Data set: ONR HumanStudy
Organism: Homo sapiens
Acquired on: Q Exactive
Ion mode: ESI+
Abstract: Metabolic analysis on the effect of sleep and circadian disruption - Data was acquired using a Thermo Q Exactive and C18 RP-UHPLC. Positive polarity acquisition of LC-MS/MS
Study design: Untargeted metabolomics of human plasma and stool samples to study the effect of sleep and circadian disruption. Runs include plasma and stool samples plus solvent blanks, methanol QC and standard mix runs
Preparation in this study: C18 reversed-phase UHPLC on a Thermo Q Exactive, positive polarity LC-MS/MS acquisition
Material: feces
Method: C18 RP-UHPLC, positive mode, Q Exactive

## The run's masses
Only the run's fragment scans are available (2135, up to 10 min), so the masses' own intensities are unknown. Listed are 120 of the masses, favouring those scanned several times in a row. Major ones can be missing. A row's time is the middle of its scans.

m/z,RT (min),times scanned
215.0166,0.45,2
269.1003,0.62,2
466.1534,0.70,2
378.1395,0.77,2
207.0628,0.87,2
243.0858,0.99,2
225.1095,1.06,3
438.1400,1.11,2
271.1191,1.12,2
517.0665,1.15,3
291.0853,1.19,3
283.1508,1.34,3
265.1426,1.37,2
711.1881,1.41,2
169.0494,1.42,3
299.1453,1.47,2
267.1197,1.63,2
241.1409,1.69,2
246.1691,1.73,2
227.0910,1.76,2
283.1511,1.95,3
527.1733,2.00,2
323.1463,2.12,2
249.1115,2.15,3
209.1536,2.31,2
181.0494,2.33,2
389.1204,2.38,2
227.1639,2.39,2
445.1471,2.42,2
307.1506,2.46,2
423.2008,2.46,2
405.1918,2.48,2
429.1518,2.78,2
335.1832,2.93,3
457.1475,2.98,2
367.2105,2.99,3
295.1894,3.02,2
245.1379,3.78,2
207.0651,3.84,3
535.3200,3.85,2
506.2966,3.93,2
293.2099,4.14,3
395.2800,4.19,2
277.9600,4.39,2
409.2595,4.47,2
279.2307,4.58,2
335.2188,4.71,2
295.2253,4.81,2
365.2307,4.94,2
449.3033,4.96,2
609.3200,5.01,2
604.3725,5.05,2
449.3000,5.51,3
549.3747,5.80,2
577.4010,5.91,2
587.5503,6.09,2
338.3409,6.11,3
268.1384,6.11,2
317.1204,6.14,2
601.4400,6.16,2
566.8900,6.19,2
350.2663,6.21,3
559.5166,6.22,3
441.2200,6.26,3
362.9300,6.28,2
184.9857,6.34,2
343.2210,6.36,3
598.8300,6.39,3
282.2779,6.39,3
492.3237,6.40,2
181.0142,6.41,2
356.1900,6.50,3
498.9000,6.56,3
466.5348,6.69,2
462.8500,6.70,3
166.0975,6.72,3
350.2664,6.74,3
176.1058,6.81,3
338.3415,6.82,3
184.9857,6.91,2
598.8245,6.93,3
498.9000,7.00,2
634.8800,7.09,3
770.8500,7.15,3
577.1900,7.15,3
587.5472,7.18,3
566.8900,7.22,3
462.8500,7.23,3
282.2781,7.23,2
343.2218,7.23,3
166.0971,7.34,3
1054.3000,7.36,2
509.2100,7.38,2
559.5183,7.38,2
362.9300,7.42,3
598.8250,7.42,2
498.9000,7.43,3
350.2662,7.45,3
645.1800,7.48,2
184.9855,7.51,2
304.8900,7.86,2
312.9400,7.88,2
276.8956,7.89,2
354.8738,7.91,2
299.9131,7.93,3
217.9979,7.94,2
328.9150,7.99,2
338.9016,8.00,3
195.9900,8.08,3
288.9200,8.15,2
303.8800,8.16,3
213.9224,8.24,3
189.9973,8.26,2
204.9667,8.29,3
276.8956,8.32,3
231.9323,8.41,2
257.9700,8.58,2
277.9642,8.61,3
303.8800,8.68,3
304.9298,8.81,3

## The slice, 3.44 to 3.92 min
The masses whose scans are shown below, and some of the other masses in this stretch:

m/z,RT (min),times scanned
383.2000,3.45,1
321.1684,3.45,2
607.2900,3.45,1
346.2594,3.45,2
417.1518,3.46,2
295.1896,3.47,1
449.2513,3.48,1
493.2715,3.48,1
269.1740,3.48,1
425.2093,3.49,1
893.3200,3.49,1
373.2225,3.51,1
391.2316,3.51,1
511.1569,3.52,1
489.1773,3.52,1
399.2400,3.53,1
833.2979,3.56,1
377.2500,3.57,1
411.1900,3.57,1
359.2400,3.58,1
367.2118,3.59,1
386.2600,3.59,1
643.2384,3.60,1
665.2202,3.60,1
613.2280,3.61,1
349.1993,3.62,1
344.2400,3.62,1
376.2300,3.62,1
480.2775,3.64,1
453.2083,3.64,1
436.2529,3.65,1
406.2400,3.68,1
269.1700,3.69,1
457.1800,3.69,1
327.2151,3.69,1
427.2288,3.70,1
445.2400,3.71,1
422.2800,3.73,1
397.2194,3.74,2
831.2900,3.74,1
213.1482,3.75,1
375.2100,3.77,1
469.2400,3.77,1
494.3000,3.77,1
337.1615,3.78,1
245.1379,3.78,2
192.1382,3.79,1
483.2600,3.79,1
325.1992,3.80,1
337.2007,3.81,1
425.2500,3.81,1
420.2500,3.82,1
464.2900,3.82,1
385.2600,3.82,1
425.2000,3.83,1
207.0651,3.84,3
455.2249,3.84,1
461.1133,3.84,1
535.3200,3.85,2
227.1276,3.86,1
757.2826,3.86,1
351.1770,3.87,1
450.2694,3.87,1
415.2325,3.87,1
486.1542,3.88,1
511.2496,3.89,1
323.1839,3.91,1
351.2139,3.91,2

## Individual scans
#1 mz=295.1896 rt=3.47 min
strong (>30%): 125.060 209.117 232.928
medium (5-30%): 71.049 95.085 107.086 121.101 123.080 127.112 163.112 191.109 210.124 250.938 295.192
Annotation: Likely formula C17H26O4 ([M+H]+, ion C17H27O4+). Confidence 0.86.
Peak assignments: 295.192 C17H27O4+ precursor | 209.117 C12H17O3+ loss of C5H10O | 163.112 C11H15O+ | 127.112 C8H15O+ | 125.060 C7H9O2+ | 123.080 C8H11O+ | 121.101 C9H13+ | 107.086 C8H11+ | 95.085 C7H11+ | 71.049 C4H7O+

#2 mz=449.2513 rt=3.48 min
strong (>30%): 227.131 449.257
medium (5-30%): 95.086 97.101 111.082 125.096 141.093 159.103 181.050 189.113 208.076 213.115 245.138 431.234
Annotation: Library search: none. Formula: undetermined. Small ions: 111.082 C7H11O+, 97.101 C7H13+, 95.086 C7H11+.

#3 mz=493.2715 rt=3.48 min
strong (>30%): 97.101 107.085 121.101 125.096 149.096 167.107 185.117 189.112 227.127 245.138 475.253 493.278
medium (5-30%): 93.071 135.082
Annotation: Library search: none. Formula candidates: C26H41N2O5S+ 0.19. Small ions: 121.101 C9H13+, 107.085 C8H11+, 97.101 C7H13+, 93.071 C7H9+.

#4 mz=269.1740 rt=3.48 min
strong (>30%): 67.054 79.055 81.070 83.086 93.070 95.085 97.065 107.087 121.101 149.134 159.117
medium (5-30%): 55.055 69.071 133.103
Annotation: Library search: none. Formula candidates: C15H25O4+ 0.86. Assuming C15H25O4+: assigned ions: 159.117 C12H15+, 121.101 C9H13+, 107.087 C8H11+, 97.065 C6H9O+, 95.085 C7H11+, 93.070 C7H9+, 83.086 C6H11+, 81.070 C6H9+, 79.055 C6H7+, 69.071 C5H9+, 67.054 C5H7+, 55.055 C4H7+.

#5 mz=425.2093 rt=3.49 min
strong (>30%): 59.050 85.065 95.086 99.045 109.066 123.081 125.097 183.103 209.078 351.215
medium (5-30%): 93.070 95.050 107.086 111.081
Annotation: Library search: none. Formula: undetermined. Small ions: 125.097 C8H13O+, 109.066 C7H9O+, 107.086 C8H11+, 95.086 C7H11+, 93.070 C7H9+, 59.050 C3H7O+.

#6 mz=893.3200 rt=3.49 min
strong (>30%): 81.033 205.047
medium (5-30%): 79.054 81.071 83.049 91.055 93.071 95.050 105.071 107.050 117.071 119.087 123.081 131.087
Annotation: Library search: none. Formula: undetermined. Small ions: 123.081 C8H11O+, 117.071 C9H9+, 107.050 C7H7O+, 105.071 C8H9+, 93.071 C7H9+, 91.055 C7H7+, 81.071 C6H9+, 79.054 C6H7+.

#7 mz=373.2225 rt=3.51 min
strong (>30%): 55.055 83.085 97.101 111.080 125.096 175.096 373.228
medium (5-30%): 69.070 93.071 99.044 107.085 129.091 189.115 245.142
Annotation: Best ion formula, uncertain: C19H33O7+. Confidence 0.88.
Peak assignments: 175.096 C8H15O4+ | 129.091 C7H13O2+ | 125.096 C8H13O+ | 111.080 C7H11O+ | 107.085 C8H11+ | 99.044 C5H7O2+ | 97.101 C7H13+ | 93.071 C7H9+ | 83.085 C6H11+ | 69.070 C5H9+ | 55.055 C4H7+

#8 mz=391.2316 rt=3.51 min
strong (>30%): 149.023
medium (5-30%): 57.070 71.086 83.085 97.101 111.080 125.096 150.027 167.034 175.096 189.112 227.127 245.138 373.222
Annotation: Best ion formula, uncertain: C19H35O8+.
Peak assignments: 373.222 C19H33O7+ loss of H2O | 245.138 C12H21O5+ | 227.127 C12H19O4+ | 189.112 C9H17O4+ | 175.096 C8H15O4+ | 167.034 C8H7O4+ | 149.023 C8H5O3+ | 125.096 C8H13O+ | 111.080 C7H11O+ | 97.101 C7H13+ | 83.085 C6H11+ | 71.086 C5H11+ | 57.070 C4H9+

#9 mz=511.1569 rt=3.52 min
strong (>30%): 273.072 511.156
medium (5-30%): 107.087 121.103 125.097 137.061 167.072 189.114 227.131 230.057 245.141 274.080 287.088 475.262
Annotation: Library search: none. Formula: undetermined. Small ions: 125.097 C8H13O+, 107.087 C8H11+.

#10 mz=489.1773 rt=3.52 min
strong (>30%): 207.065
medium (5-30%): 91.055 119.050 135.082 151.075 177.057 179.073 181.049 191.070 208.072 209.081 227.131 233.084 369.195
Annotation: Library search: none. Formula: undetermined. Small ions: 91.055 C7H7+.

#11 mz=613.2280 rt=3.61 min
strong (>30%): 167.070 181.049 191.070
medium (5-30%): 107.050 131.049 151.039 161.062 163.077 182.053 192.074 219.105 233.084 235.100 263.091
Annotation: Likely formula C32H36O12 ([M+H]+, ion C32H37O12+). Confidence 0.91. Likely class: Furanoid lignans.
Peak assignments: 263.091 C14H15O5+ | 191.070 C11H11O3+ | 181.049 C9H9O4+ | 167.070 C9H11O3+ | 151.039 C8H7O3+ | 131.049 C9H7O+ | 107.050 C7H7O+

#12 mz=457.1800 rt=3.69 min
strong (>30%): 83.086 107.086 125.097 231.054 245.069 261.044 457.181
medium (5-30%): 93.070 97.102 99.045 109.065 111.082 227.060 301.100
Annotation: Best ion formula, uncertain: C20H34KO9+. This ion alone may not settle the call. Confidence 0.56.
Peak assignments: 457.181 C20H34KO9+ precursor | 125.097 C8H13O+ | 111.082 C7H11O+ | 109.065 C7H9O+ | 107.086 C8H11+ | 99.045 C5H7O2+ | 97.102 C7H13+ | 93.070 C7H9+ | 83.086 C6H11+

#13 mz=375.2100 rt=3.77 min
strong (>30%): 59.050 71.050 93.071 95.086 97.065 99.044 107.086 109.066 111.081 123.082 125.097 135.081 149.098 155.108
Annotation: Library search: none. Formula: undetermined. Small ions: 125.097 C8H13O+, 123.082 C8H11O+, 111.081 C7H11O+, 109.066 C7H9O+, 107.086 C8H11+, 95.086 C7H11+, 93.071 C7H9+, 59.050 C3H7O+.

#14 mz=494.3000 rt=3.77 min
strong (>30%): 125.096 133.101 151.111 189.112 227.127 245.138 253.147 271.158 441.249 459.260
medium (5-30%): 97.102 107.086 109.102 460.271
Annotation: The ion is C23H44NO10+. Confidence 1.00.
Peak assignments: 459.260 C23H39O9+ loss of H2O + NH3 | 441.249 C23H37O8+ loss of 2 H2O + NH3 | 245.138 C12H21O5+ | 227.127 C12H19O4+ | 189.112 C9H17O4+ | 151.111 C10H15O+ | 133.101 C10H13+ | 125.096 C8H13O+ | 109.102 C8H13+ | 107.086 C8H11+ | 97.102 C7H13+

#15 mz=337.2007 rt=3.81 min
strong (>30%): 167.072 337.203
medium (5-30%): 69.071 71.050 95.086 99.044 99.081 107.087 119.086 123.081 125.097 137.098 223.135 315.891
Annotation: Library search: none. Formula: undetermined. Small ions: 125.097 C8H13O+, 119.086 C9H11+, 107.087 C8H11+, 95.086 C7H11+, 69.071 C5H9+.

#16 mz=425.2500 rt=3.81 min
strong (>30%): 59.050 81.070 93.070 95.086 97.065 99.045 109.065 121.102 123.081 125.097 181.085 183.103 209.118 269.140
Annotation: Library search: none. Formula candidates: C21H38NaO7+ 0.16. Small ions: 125.097 C8H13O+, 121.102 C9H13+, 95.086 C7H11+, 93.070 C7H9+, 81.070 C6H9+, 59.050 C3H7O+.

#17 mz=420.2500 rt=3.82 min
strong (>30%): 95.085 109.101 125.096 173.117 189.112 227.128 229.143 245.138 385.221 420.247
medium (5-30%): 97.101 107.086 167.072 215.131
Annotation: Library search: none. Formula: undetermined. Small ions: 109.101 C8H13+, 107.086 C8H11+, 97.101 C7H13+, 95.085 C7H11+.

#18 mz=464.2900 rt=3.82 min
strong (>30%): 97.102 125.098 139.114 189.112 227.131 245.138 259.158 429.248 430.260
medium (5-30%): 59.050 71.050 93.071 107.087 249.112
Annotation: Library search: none. Formula: undetermined. Small ions: 107.087 C8H11+, 97.102 C7H13+, 93.071 C7H9+, 59.050 C3H7O+.

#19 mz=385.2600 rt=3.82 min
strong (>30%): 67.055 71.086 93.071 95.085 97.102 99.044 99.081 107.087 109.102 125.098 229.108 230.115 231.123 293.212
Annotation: Best ion formula, uncertain: C21H37O6+. This ion alone may not settle the call. Confidence 0.63.
Peak assignments: 293.212 C18H29O3+ loss of C3H8O3 | 231.123 C11H19O5+ | 229.108 C11H17O5+ | 109.102 C8H13+ | 107.087 C8H11+ | 99.081 C6H11O+ | 99.044 C5H7O2+ | 97.102 C7H13+ | 95.085 C7H11+ | 93.071 C7H9+ | 71.086 C5H11+ | 67.055 C5H7+

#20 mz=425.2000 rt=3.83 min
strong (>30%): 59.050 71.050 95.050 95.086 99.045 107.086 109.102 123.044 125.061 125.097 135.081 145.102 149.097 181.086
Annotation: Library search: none. Formula: undetermined. Small ions: 149.097 C10H13O+, 135.081 C9H11O+, 125.061 C7H9O2+, 109.102 C8H13+, 107.086 C8H11+, 99.045 C5H7O2+, 95.086 C7H11+, 59.050 C3H7O+.

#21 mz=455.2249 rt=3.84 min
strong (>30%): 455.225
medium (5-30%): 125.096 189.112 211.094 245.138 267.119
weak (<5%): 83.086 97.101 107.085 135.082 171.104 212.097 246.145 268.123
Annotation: Best ion formula, uncertain: C21H36NaO9+.
Peak assignments: 455.225 C21H36NaO9+ precursor | 267.119 C12H20NaO5+ | 211.094 C9H16NaO4+ | 189.112 C9H17O4+ | 125.096 C8H13O+ | 107.085 C8H11+ | 97.101 C7H13+ | 83.086 C6H11+

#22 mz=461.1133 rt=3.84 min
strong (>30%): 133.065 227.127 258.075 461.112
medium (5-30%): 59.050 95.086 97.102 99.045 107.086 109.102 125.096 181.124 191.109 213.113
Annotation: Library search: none. Formula: undetermined. Small ions: 109.102 C8H13+, 107.086 C8H11+, 99.045 C5H7O2+, 97.102 C7H13+, 95.086 C7H11+, 59.050 C3H7O+.

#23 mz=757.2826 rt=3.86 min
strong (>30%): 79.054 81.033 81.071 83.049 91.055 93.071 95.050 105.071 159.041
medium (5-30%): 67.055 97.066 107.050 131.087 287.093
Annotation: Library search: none. Formula: undetermined. Small ions: 107.050 C7H7O+, 105.071 C8H9+, 95.050 C6H7O+, 93.071 C7H9+, 91.055 C7H7+, 81.071 C6H9+, 79.054 C6H7+, 67.055 C5H7+. Commonly read as 91.055 (benzyl or tropylium), though other structures fit.

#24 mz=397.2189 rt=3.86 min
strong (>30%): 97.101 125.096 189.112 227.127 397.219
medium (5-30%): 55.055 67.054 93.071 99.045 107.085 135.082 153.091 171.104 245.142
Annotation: Best ion formula, uncertain: C19H34NaO7+. This ion alone may not settle the call. Confidence 0.74.
Peak assignments: 397.219 C19H34NaO7+ precursor | 227.127 C12H19O4+ | 189.112 C9H17O4+ | 153.091 C9H13O2+ | 125.096 C8H13O+ | 107.085 C8H11+ | 99.045 C5H7O2+ | 97.101 C7H13+ | 93.071 C7H9+ | 67.054 C5H7+ | 55.055 C4H7+

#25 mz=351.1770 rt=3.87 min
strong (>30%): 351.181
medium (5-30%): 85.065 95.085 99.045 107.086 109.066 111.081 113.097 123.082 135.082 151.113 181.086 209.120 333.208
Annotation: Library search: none. Formula candidates: C19H27O6+ 0.10. Small ions: 151.113 C10H15O+, 123.082 C8H11O+, 113.097 C7H13O+, 111.081 C7H11O+, 109.066 C7H9O+, 107.086 C8H11+, 95.085 C7H11+.

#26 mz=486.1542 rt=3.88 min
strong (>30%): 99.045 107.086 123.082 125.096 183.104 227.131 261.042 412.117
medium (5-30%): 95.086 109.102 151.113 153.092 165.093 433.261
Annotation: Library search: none. Formula: undetermined. Small ions: 123.082 C8H11O+, 109.102 C8H13+, 107.086 C8H11+, 99.045 C5H7O2+, 95.086 C7H11+.

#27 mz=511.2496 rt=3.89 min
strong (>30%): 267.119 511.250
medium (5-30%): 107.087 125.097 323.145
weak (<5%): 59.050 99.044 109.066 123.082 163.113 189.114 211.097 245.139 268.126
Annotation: Best ion formula, uncertain: C24H40NaO10+. Confidence 0.88.
Peak assignments: 511.250 C24H40NaO10+ precursor | 323.145 C15H24NaO6+ | 267.119 C12H20NaO5+ | 245.139 C12H21O5+ | 211.097 C11H15O4+ | 125.097 C8H13O+ | 123.082 C8H11O+ | 109.066 C7H9O+ | 107.087 C8H11+ | 99.044 C5H7O2+ | 59.050 C3H7O+

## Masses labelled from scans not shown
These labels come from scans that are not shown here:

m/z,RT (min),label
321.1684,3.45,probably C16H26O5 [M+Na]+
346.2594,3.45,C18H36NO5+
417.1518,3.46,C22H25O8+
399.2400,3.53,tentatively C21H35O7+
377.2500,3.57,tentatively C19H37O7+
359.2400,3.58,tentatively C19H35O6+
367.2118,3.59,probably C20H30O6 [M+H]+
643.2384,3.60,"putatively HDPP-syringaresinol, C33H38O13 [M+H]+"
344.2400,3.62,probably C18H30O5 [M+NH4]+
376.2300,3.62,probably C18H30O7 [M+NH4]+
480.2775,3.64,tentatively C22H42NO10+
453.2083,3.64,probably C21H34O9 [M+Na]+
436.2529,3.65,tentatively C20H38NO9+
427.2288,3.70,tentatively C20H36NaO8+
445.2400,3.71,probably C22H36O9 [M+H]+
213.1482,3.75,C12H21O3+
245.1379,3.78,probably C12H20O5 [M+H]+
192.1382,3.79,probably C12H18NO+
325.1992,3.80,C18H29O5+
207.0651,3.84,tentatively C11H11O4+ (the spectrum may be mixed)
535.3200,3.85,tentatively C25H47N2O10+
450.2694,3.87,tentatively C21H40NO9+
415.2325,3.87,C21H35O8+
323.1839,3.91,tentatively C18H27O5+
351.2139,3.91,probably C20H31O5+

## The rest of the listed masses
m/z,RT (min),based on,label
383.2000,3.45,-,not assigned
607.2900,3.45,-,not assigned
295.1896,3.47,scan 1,probably C17H26O4 [M+H]+
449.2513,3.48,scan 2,not assigned
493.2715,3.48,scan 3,not assigned
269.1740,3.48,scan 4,not assigned
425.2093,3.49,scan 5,not assigned
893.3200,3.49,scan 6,not assigned
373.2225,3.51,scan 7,tentatively C19H33O7+
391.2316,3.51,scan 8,tentatively C19H35O8+
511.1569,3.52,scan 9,not assigned
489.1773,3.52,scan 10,not assigned
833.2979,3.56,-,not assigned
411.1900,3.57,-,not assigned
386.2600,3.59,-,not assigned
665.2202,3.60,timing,probably [M+Na]+ of the molecule that gives 643.2384 (putatively HDPP-syringaresinol)
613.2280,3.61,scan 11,probably C32H36O12 [M+H]+
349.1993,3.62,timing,probably [M+H-H2O]+ of the molecule that gives 367.2118 (C20H30O6)
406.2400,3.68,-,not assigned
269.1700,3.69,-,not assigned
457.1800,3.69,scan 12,tentatively C20H34KO9+
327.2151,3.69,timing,probably [M+H]+ of the molecule that gives 344.2400 (C18H30O5)
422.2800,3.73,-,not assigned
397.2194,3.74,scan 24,tentatively C19H34NaO7+
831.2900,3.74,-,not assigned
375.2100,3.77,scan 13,not assigned
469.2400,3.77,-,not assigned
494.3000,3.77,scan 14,C23H44NO10+
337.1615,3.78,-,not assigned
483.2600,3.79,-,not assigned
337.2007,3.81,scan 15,not assigned
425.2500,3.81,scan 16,not assigned
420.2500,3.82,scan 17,not assigned
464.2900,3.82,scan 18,not assigned
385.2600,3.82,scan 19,tentatively C21H37O6+
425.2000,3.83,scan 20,not assigned
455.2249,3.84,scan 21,tentatively C21H36NaO9+
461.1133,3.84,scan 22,not assigned
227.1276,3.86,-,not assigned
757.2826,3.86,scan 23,not assigned
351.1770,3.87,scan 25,not assigned
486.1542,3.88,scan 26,not assigned
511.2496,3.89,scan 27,tentatively C24H40NaO10+

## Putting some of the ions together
- At 3.59 min, 2 masses probably come from one molecule, C20H30O6: 367.2118 [M+H]+ and 349.1993 [M+H-H2O]+.
- At 3.60 min, 2 masses probably come from one molecule, putatively HDPP-syringaresinol (C33H38O13): 643.2384 [M+H]+ and 665.2202 [M+Na]+.
- At 3.62 min, 2 masses probably come from one molecule, C18H30O5: 344.2400 [M+NH4]+ and 327.2151 [M+H]+.